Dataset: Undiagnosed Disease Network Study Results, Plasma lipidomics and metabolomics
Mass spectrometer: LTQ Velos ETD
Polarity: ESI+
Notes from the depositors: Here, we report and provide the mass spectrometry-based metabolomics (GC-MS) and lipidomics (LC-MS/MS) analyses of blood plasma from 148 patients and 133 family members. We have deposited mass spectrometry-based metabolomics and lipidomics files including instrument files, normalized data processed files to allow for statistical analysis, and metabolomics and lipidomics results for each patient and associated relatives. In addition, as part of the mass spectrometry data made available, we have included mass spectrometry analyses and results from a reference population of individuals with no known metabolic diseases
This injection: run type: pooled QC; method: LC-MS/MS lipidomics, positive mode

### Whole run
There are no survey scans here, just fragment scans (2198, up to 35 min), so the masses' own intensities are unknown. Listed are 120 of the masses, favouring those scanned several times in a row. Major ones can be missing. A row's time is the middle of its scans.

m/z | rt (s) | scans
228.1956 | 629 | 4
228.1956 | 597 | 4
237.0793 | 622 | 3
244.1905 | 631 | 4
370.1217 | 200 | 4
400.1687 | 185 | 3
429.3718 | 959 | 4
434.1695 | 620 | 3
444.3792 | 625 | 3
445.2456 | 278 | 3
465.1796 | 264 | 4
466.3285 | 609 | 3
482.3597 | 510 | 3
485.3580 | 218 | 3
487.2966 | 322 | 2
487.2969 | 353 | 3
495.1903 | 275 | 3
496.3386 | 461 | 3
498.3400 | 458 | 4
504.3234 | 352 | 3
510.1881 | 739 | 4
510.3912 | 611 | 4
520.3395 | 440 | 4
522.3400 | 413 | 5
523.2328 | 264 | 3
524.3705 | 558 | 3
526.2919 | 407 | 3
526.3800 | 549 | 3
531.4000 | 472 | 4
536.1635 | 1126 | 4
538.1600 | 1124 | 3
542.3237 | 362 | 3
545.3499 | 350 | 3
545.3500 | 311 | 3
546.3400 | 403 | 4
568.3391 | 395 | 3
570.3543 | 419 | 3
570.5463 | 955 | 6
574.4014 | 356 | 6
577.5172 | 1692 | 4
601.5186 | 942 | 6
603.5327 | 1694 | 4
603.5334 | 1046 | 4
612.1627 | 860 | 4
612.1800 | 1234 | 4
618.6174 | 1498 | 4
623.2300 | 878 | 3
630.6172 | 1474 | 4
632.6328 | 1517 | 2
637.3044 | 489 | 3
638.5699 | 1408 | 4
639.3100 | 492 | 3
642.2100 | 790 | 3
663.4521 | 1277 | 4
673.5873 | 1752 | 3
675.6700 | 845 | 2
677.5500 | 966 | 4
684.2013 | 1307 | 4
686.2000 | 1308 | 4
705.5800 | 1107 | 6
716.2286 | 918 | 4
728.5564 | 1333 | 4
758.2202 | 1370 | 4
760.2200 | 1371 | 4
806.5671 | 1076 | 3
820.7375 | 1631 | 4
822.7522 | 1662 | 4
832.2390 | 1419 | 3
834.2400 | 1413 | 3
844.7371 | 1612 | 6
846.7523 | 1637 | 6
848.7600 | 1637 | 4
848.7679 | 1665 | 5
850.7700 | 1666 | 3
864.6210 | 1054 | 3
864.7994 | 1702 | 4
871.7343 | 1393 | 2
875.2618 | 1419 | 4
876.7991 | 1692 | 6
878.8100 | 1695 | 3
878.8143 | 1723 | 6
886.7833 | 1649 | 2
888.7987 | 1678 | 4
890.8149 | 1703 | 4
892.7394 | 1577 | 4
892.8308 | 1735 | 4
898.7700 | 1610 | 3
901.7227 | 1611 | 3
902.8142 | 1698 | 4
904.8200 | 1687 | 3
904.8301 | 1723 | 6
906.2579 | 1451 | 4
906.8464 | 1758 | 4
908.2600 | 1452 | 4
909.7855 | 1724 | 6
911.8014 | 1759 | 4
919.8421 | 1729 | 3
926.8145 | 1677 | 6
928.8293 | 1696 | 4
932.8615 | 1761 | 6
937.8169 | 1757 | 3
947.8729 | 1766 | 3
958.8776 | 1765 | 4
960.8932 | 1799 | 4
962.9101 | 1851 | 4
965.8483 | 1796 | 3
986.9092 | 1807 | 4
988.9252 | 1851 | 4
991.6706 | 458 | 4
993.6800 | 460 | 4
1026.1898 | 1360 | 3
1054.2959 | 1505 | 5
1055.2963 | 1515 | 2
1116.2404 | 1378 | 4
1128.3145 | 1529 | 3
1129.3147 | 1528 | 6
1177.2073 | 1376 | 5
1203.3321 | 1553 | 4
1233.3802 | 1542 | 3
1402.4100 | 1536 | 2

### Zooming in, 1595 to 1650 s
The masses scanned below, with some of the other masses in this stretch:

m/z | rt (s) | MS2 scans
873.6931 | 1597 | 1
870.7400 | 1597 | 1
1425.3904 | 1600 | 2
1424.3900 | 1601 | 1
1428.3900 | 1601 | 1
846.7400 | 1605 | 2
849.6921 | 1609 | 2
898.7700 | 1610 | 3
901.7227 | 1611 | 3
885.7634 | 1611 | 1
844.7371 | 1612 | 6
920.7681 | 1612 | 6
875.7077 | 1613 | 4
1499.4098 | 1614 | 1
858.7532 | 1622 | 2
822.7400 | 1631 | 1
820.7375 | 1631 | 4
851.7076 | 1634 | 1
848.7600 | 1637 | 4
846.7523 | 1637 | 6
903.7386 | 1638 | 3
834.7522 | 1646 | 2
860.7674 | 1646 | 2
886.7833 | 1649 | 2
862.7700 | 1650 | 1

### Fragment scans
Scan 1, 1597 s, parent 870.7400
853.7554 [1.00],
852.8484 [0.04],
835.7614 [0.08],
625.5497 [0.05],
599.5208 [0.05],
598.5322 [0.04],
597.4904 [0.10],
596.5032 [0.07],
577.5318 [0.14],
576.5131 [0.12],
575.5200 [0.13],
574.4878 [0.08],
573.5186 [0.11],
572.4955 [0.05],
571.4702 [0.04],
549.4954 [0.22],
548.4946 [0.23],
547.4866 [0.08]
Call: Best ion formula, uncertain: C55H98NO6+. The selected precursor is its M+2 isotope peak.

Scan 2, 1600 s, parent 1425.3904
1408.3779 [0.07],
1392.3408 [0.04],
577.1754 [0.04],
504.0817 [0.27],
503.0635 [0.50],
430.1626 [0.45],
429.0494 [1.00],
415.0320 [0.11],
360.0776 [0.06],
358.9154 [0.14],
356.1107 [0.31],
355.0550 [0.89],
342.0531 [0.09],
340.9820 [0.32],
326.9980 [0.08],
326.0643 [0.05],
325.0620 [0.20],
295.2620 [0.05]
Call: Likely siloxane background ion. This scan alone may not settle the call.

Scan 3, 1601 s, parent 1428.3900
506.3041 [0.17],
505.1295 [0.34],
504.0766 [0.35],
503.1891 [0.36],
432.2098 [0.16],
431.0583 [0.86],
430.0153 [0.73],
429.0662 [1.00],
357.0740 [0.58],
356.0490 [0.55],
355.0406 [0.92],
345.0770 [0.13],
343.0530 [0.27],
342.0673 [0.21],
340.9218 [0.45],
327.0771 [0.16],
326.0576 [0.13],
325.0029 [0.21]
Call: Likely siloxane background ion. This scan alone may not settle the call.

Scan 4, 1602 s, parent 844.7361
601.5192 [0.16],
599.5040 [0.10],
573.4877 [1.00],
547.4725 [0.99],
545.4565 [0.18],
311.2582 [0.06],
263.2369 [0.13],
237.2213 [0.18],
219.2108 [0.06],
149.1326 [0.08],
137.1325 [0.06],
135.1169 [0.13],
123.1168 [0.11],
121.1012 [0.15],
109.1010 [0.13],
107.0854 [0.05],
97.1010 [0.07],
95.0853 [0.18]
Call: triacylglycerol; TG 50:4; C53H94O6; [M+NH4]+. Sum composition; the individual chains are not resolved.
Peak formulas, by exact mass: m/z 95.0853 C7H11+ | m/z 97.1010 C7H13+ | m/z 107.0854 C8H11+ | m/z 109.1010 C8H13+ | m/z 121.1012 C9H13+ | m/z 123.1168 C9H15+ | m/z 135.1169 C10H15+ | m/z 137.1325 C10H17+ | m/z 149.1326 C11H17+ | m/z 219.2108 C16H27+ | m/z 237.2213 C16H29O+ | m/z 263.2369 C18H31O+ | m/z 311.2582 C19H35O3+ | m/z 545.4565 C35H61O4+ | m/z 547.4725 C35H63O4+ | m/z 573.4877 C37H65O4+ | m/z 599.5040 C39H67O4+ | m/z 601.5192 C39H69O4+

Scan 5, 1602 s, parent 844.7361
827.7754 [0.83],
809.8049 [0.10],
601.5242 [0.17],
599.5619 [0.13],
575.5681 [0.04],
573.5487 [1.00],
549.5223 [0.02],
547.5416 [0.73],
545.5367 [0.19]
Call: The ion is C53H98NO6+. This scan alone may not settle the call.

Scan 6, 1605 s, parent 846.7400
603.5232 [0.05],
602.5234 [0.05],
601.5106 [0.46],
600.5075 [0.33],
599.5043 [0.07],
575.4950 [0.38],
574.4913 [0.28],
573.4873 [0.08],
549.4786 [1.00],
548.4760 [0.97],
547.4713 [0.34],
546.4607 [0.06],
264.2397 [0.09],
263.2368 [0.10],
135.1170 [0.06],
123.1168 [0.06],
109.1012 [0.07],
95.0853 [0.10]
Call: By mass alone: 135.1170 C10H15+, 123.1168 C9H15+, 109.1012 C8H13+, 95.0853 C7H11+. No confident formula. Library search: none.

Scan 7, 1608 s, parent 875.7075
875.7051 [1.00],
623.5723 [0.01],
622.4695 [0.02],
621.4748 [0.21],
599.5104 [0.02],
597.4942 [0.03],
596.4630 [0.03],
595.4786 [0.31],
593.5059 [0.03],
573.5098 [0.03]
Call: The ion is C55H96NaO6+. Another ion of the same compound would help confirm this.

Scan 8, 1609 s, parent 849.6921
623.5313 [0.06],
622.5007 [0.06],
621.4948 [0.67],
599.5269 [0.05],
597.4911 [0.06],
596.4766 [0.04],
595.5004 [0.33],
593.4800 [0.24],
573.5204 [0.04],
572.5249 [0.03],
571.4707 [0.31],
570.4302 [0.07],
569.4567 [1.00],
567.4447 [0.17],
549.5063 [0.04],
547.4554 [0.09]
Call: Comes out with scan 4, and the two masses fit one molecule, C53H94O6, as [M+NH4]+ there and [M+Na]+ here. That would make the ion C53H94NaO6+.

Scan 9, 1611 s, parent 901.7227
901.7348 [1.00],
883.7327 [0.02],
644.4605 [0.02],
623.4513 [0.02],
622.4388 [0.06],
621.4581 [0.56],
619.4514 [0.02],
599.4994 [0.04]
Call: The ion is C57H98NaO6+. This scan alone may not settle the call.

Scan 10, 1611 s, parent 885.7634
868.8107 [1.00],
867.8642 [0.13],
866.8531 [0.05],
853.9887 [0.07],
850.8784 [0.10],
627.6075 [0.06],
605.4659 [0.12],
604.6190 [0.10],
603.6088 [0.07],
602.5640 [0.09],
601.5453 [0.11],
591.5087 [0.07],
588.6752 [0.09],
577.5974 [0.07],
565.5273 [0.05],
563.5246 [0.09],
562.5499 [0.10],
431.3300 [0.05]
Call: Best ion formula, uncertain: C55H101N2O6+. Another ion of the same compound would help confirm this.

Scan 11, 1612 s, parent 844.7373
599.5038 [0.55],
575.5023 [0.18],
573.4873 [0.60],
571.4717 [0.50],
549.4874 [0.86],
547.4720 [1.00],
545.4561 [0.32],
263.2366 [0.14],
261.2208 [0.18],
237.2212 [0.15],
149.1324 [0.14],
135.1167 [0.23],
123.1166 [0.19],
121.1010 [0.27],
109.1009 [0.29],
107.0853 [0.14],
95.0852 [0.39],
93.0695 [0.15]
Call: [M+NH4]+ of TG 50:4, C53H94O6 (rule-based lipid annotation).
Peak formulas, by exact mass: m/z 93.0695 C7H9+ | m/z 95.0852 C7H11+ | m/z 107.0853 C8H11+ | m/z 109.1009 C8H13+ | m/z 121.1010 C9H13+ | m/z 123.1166 C9H15+ | m/z 135.1167 C10H15+ | m/z 149.1324 C11H17+ | m/z 237.2212 C16H29O+ | m/z 261.2208 C18H29O+ | m/z 263.2366 C18H31O+ | m/z 545.4561 C35H61O4+ | m/z 547.4720 C35H63O4+ | m/z 549.4874 C35H65O4+ | m/z 571.4717 C37H63O4+ | m/z 573.4873 C37H65O4+ | m/z 575.5023 C37H67O4+ | m/z 599.5038 C39H67O4+

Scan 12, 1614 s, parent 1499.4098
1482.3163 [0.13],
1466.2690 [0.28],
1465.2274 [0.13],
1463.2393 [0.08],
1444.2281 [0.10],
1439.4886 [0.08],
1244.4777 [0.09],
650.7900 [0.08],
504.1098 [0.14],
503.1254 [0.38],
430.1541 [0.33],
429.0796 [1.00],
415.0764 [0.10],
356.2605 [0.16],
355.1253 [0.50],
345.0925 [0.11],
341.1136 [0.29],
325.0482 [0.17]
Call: Likely siloxane background ion. This scan alone may not settle the call.

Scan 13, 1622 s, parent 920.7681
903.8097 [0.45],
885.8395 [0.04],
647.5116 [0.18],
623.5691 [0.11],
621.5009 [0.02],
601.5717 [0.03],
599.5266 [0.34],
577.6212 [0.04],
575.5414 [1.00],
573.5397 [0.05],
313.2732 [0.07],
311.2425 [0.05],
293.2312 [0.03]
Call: The ion is C59H102NO6+. Class: Glycerolipids.
Peak formulas, by exact mass: m/z 313.2732 C19H37O3+ | m/z 573.5397 C42H69+ | m/z 599.5266 C39H69NO3+• | m/z 647.5116 C39H69NO6+•

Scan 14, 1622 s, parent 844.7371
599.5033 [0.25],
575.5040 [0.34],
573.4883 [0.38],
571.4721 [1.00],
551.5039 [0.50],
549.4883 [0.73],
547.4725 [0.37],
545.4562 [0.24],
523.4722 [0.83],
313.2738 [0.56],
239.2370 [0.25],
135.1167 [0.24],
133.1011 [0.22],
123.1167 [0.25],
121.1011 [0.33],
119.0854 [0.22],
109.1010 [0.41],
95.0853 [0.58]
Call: Lipid: TG 50:4 (C53H94O6, [M+NH4]+).
Peak formulas, by exact mass: m/z 95.0853 C7H11+ | m/z 109.1010 C8H13+ | m/z 119.0854 C9H11+ | m/z 121.1011 C9H13+ | m/z 123.1167 C9H15+ | m/z 133.1011 C10H13+ | m/z 135.1167 C10H15+ | m/z 239.2370 C16H31O+ | m/z 313.2738 C19H37O3+ | m/z 523.4722 C33H63O4+ | m/z 545.4562 C35H61O4+ | m/z 547.4725 C35H63O4+ | m/z 549.4883 C35H65O4+ | m/z 551.5039 C35H67O4+ | m/z 571.4721 C37H63O4+ | m/z 573.4883 C37H65O4+ | m/z 575.5040 C37H67O4+ | m/z 599.5033 C39H67O4+

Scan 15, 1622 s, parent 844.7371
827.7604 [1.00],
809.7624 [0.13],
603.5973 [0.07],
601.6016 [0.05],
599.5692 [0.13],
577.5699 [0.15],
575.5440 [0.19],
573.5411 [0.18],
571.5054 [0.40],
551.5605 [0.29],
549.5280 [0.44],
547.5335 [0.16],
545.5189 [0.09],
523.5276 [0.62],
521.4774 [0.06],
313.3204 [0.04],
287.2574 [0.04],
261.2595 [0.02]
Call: Best ion formula, uncertain: C53H98NO6+.

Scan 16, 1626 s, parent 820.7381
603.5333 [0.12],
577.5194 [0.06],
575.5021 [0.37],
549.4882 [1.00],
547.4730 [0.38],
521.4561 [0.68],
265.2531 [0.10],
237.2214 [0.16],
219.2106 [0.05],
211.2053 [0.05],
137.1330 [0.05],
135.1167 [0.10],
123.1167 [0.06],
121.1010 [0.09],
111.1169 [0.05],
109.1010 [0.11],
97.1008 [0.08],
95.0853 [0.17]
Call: [M+NH4]+ of TG 48:2, C51H94O6 (rule-based lipid annotation). Only the total of carbons and double bonds is known.
Peak formulas, by exact mass: m/z 95.0853 C7H11+ | m/z 97.1008 C7H13+ | m/z 109.1010 C8H13+ | m/z 111.1169 C8H15+ | m/z 121.1010 C9H13+ | m/z 123.1167 C9H15+ | m/z 135.1167 C10H15+ | m/z 137.1330 C10H17+ | m/z 211.2053 C14H27O+ | m/z 219.2106 C16H27+ | m/z 237.2214 C16H29O+ | m/z 265.2531 C18H33O+ | m/z 521.4561 C33H61O4+ | m/z 547.4730 C35H63O4+ | m/z 549.4882 C35H65O4+ | m/z 575.5021 C37H67O4+ | m/z 577.5194 C37H69O4+ | m/z 603.5333 C39H71O4+

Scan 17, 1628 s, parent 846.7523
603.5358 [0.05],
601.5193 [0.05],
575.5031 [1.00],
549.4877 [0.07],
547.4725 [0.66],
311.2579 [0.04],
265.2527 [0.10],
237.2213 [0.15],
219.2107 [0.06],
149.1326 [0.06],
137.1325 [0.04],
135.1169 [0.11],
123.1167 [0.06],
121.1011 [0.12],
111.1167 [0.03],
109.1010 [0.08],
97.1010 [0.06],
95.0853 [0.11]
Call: Lipid: TG 50:3 (C53H96O6, [M+NH4]+).
Peak formulas, by exact mass: m/z 95.0853 C7H11+ | m/z 97.1010 C7H13+ | m/z 109.1010 C8H13+ | m/z 121.1011 C9H13+ | m/z 123.1167 C9H15+ | m/z 135.1169 C10H15+ | m/z 137.1325 C10H17+ | m/z 149.1326 C11H17+ | m/z 219.2107 C16H27+ | m/z 237.2213 C16H29O+ | m/z 265.2527 C18H33O+ | m/z 547.4725 C35H63O4+ | m/z 549.4877 C35H65O4+ | m/z 575.5031 C37H67O4+ | m/z 601.5193 C39H69O4+ | m/z 603.5358 C39H71O4+

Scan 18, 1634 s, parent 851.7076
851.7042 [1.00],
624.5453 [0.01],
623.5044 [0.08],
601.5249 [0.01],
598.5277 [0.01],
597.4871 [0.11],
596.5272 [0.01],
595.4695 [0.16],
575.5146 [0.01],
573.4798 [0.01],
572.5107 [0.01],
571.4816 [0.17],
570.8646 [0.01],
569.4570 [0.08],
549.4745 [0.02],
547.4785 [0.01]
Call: Elutes with scan 17, and the two masses fit one molecule, C53H96O6, as [M+NH4]+ there and [M+Na]+ here. So this ion is probably C53H96NaO6+.
Peak formulas, by exact mass: m/z 569.4570 C37H61O4+ | m/z 575.5146 C39H68NaO+ | m/z 595.4695 C37H64NaO4+ | m/z 851.7042 precursor

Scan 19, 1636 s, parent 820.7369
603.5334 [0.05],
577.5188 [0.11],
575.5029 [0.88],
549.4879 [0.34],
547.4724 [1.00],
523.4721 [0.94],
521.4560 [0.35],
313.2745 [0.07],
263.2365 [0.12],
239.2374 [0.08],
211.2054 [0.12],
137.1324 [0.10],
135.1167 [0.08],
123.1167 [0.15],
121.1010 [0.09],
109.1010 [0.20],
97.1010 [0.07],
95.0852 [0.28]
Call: triacylglycerol; TG 48:2; C51H94O6; [M+NH4]+.
Peak formulas, by exact mass: m/z 95.0852 C7H11+ | m/z 97.1010 C7H13+ | m/z 109.1010 C8H13+ | m/z 121.1010 C9H13+ | m/z 123.1167 C9H15+ | m/z 135.1167 C10H15+ | m/z 137.1324 C10H17+ | m/z 211.2054 C14H27O+ | m/z 239.2374 C16H31O+ | m/z 263.2365 C18H31O+ | m/z 313.2745 C19H37O3+ | m/z 521.4560 C33H61O4+ | m/z 523.4721 C33H63O4+ | m/z 547.4724 C35H63O4+ | m/z 549.4879 C35H65O4+ | m/z 575.5029 C37H67O4+ | m/z 577.5188 C37H69O4+ | m/z 603.5334 C39H71O4+

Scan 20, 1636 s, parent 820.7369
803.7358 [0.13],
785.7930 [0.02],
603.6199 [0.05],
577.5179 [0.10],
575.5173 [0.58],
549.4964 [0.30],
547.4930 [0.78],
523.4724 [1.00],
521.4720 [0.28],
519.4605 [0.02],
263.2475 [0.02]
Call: Best ion formula, uncertain: C51H98NO6+.
Peak formulas, by exact mass: m/z 523.4724 C33H63O4+ | m/z 547.4930 C32H67O6+ | m/z 577.5179 C37H69O4+ | m/z 803.7358 C51H97NO5+•

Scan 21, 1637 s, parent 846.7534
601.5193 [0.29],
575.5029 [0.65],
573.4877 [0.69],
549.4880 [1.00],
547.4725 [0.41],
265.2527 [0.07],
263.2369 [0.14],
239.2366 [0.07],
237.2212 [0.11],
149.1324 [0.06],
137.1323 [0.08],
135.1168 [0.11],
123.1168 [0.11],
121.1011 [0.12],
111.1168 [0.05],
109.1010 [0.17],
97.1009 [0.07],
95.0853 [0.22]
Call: Level 3: TG 50:3 | C53H96O6 | [M+NH4]+.
Peak formulas, by exact mass: m/z 95.0853 C7H11+ | m/z 97.1009 C7H13+ | m/z 109.1010 C8H13+ | m/z 111.1168 C8H15+ | m/z 121.1011 C9H13+ | m/z 123.1168 C9H15+ | m/z 135.1168 C10H15+ | m/z 137.1323 C10H17+ | m/z 149.1324 C11H17+ | m/z 237.2212 C16H29O+ | m/z 239.2366 C16H31O+ | m/z 263.2369 C18H31O+ | m/z 265.2527 C18H33O+ | m/z 547.4725 C35H63O4+ | m/z 549.4880 C35H65O4+ | m/z 573.4877 C37H65O4+ | m/z 575.5029 C37H67O4+ | m/z 601.5193 C39H69O4+

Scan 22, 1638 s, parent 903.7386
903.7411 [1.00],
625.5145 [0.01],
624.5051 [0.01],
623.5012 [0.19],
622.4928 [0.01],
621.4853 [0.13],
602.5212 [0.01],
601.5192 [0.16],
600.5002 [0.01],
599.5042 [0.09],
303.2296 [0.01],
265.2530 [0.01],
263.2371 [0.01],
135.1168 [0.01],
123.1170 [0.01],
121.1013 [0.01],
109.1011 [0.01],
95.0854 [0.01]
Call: C57H100NaO6+; most likely C57H100O6 as [M+Na]+. No structure assigned. Class: Glycerolipids.
Peak formulas, by exact mass: m/z 95.0854 C7H11+ | m/z 109.1011 C8H13+ | m/z 123.1170 C9H15+ | m/z 135.1168 C10H15+ | m/z 263.2371 C18H31O+ | m/z 265.2530 C18H33O+ | m/z 303.2296 C18H32NaO2+ | m/z 599.5042 C39H67O4+ | m/z 601.5192 C39H69O4+ | m/z 903.7411 precursor

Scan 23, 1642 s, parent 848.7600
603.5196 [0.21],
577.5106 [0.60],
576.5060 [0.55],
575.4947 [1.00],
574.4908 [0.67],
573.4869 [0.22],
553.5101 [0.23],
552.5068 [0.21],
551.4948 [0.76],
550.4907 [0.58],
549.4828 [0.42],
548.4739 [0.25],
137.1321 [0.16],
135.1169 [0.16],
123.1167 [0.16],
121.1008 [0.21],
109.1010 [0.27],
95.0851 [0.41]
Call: The ion is C53H100NO6+. The selected precursor is its M+2 isotope peak.

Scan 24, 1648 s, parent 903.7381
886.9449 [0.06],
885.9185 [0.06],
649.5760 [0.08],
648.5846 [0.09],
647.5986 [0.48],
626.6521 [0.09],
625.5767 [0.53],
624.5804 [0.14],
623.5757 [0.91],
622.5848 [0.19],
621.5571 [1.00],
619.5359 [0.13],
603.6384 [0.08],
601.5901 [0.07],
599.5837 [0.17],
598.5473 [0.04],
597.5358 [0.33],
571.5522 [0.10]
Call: Best ion formula, uncertain: C57H100NaO6+.
Peak formulas, by exact mass: m/z 621.5571 C41H74NaO2+ | m/z 625.5767 C39H77O5+ | m/z 647.5986 C42H79O4+

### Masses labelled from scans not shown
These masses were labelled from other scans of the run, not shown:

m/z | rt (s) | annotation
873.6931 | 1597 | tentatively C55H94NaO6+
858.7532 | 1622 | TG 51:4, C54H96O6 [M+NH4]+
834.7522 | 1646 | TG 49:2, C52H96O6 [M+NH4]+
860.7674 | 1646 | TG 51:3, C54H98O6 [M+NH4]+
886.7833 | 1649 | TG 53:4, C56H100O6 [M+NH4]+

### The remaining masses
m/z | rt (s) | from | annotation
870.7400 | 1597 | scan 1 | perhaps an isotope peak of C55H98NO6+
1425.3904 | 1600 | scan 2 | probably a siloxane background ion
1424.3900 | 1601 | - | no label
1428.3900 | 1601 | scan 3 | probably a siloxane background ion
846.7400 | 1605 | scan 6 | no label
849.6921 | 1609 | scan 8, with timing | probably [M+Na]+ of the molecule that gives 844.7371 (TG 50:4)
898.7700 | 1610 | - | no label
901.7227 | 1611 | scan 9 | probably C57H98NaO6+
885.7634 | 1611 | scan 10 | tentatively C55H101N2O6+
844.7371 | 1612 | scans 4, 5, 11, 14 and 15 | TG 50:4, C53H94O6 [M+NH4]+
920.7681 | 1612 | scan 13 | C59H102NO6+
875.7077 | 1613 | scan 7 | probably C55H96NaO6+
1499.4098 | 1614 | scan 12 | probably a siloxane background ion
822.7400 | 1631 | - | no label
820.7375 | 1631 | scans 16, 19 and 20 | TG 48:2, C51H94O6 [M+NH4]+
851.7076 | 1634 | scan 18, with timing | probably [M+Na]+ of the molecule that gives 846.7523 (TG 50:3)
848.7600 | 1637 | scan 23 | perhaps an isotope peak of C53H100NO6+
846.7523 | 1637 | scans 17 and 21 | TG 50:3, C53H96O6 [M+NH4]+
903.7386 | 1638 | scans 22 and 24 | probably C57H100O6 [M+Na]+
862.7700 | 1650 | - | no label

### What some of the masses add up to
- At 1612 s, 2 masses probably come from one molecule, TG 50:4 (C53H94O6): 844.7371 [M+NH4]+ and 849.6921 [M+Na]+.
- At 1637 s, 2 masses probably come from one molecule, TG 50:3 (C53H96O6): 846.7523 [M+NH4]+ and 851.7076 [M+Na]+.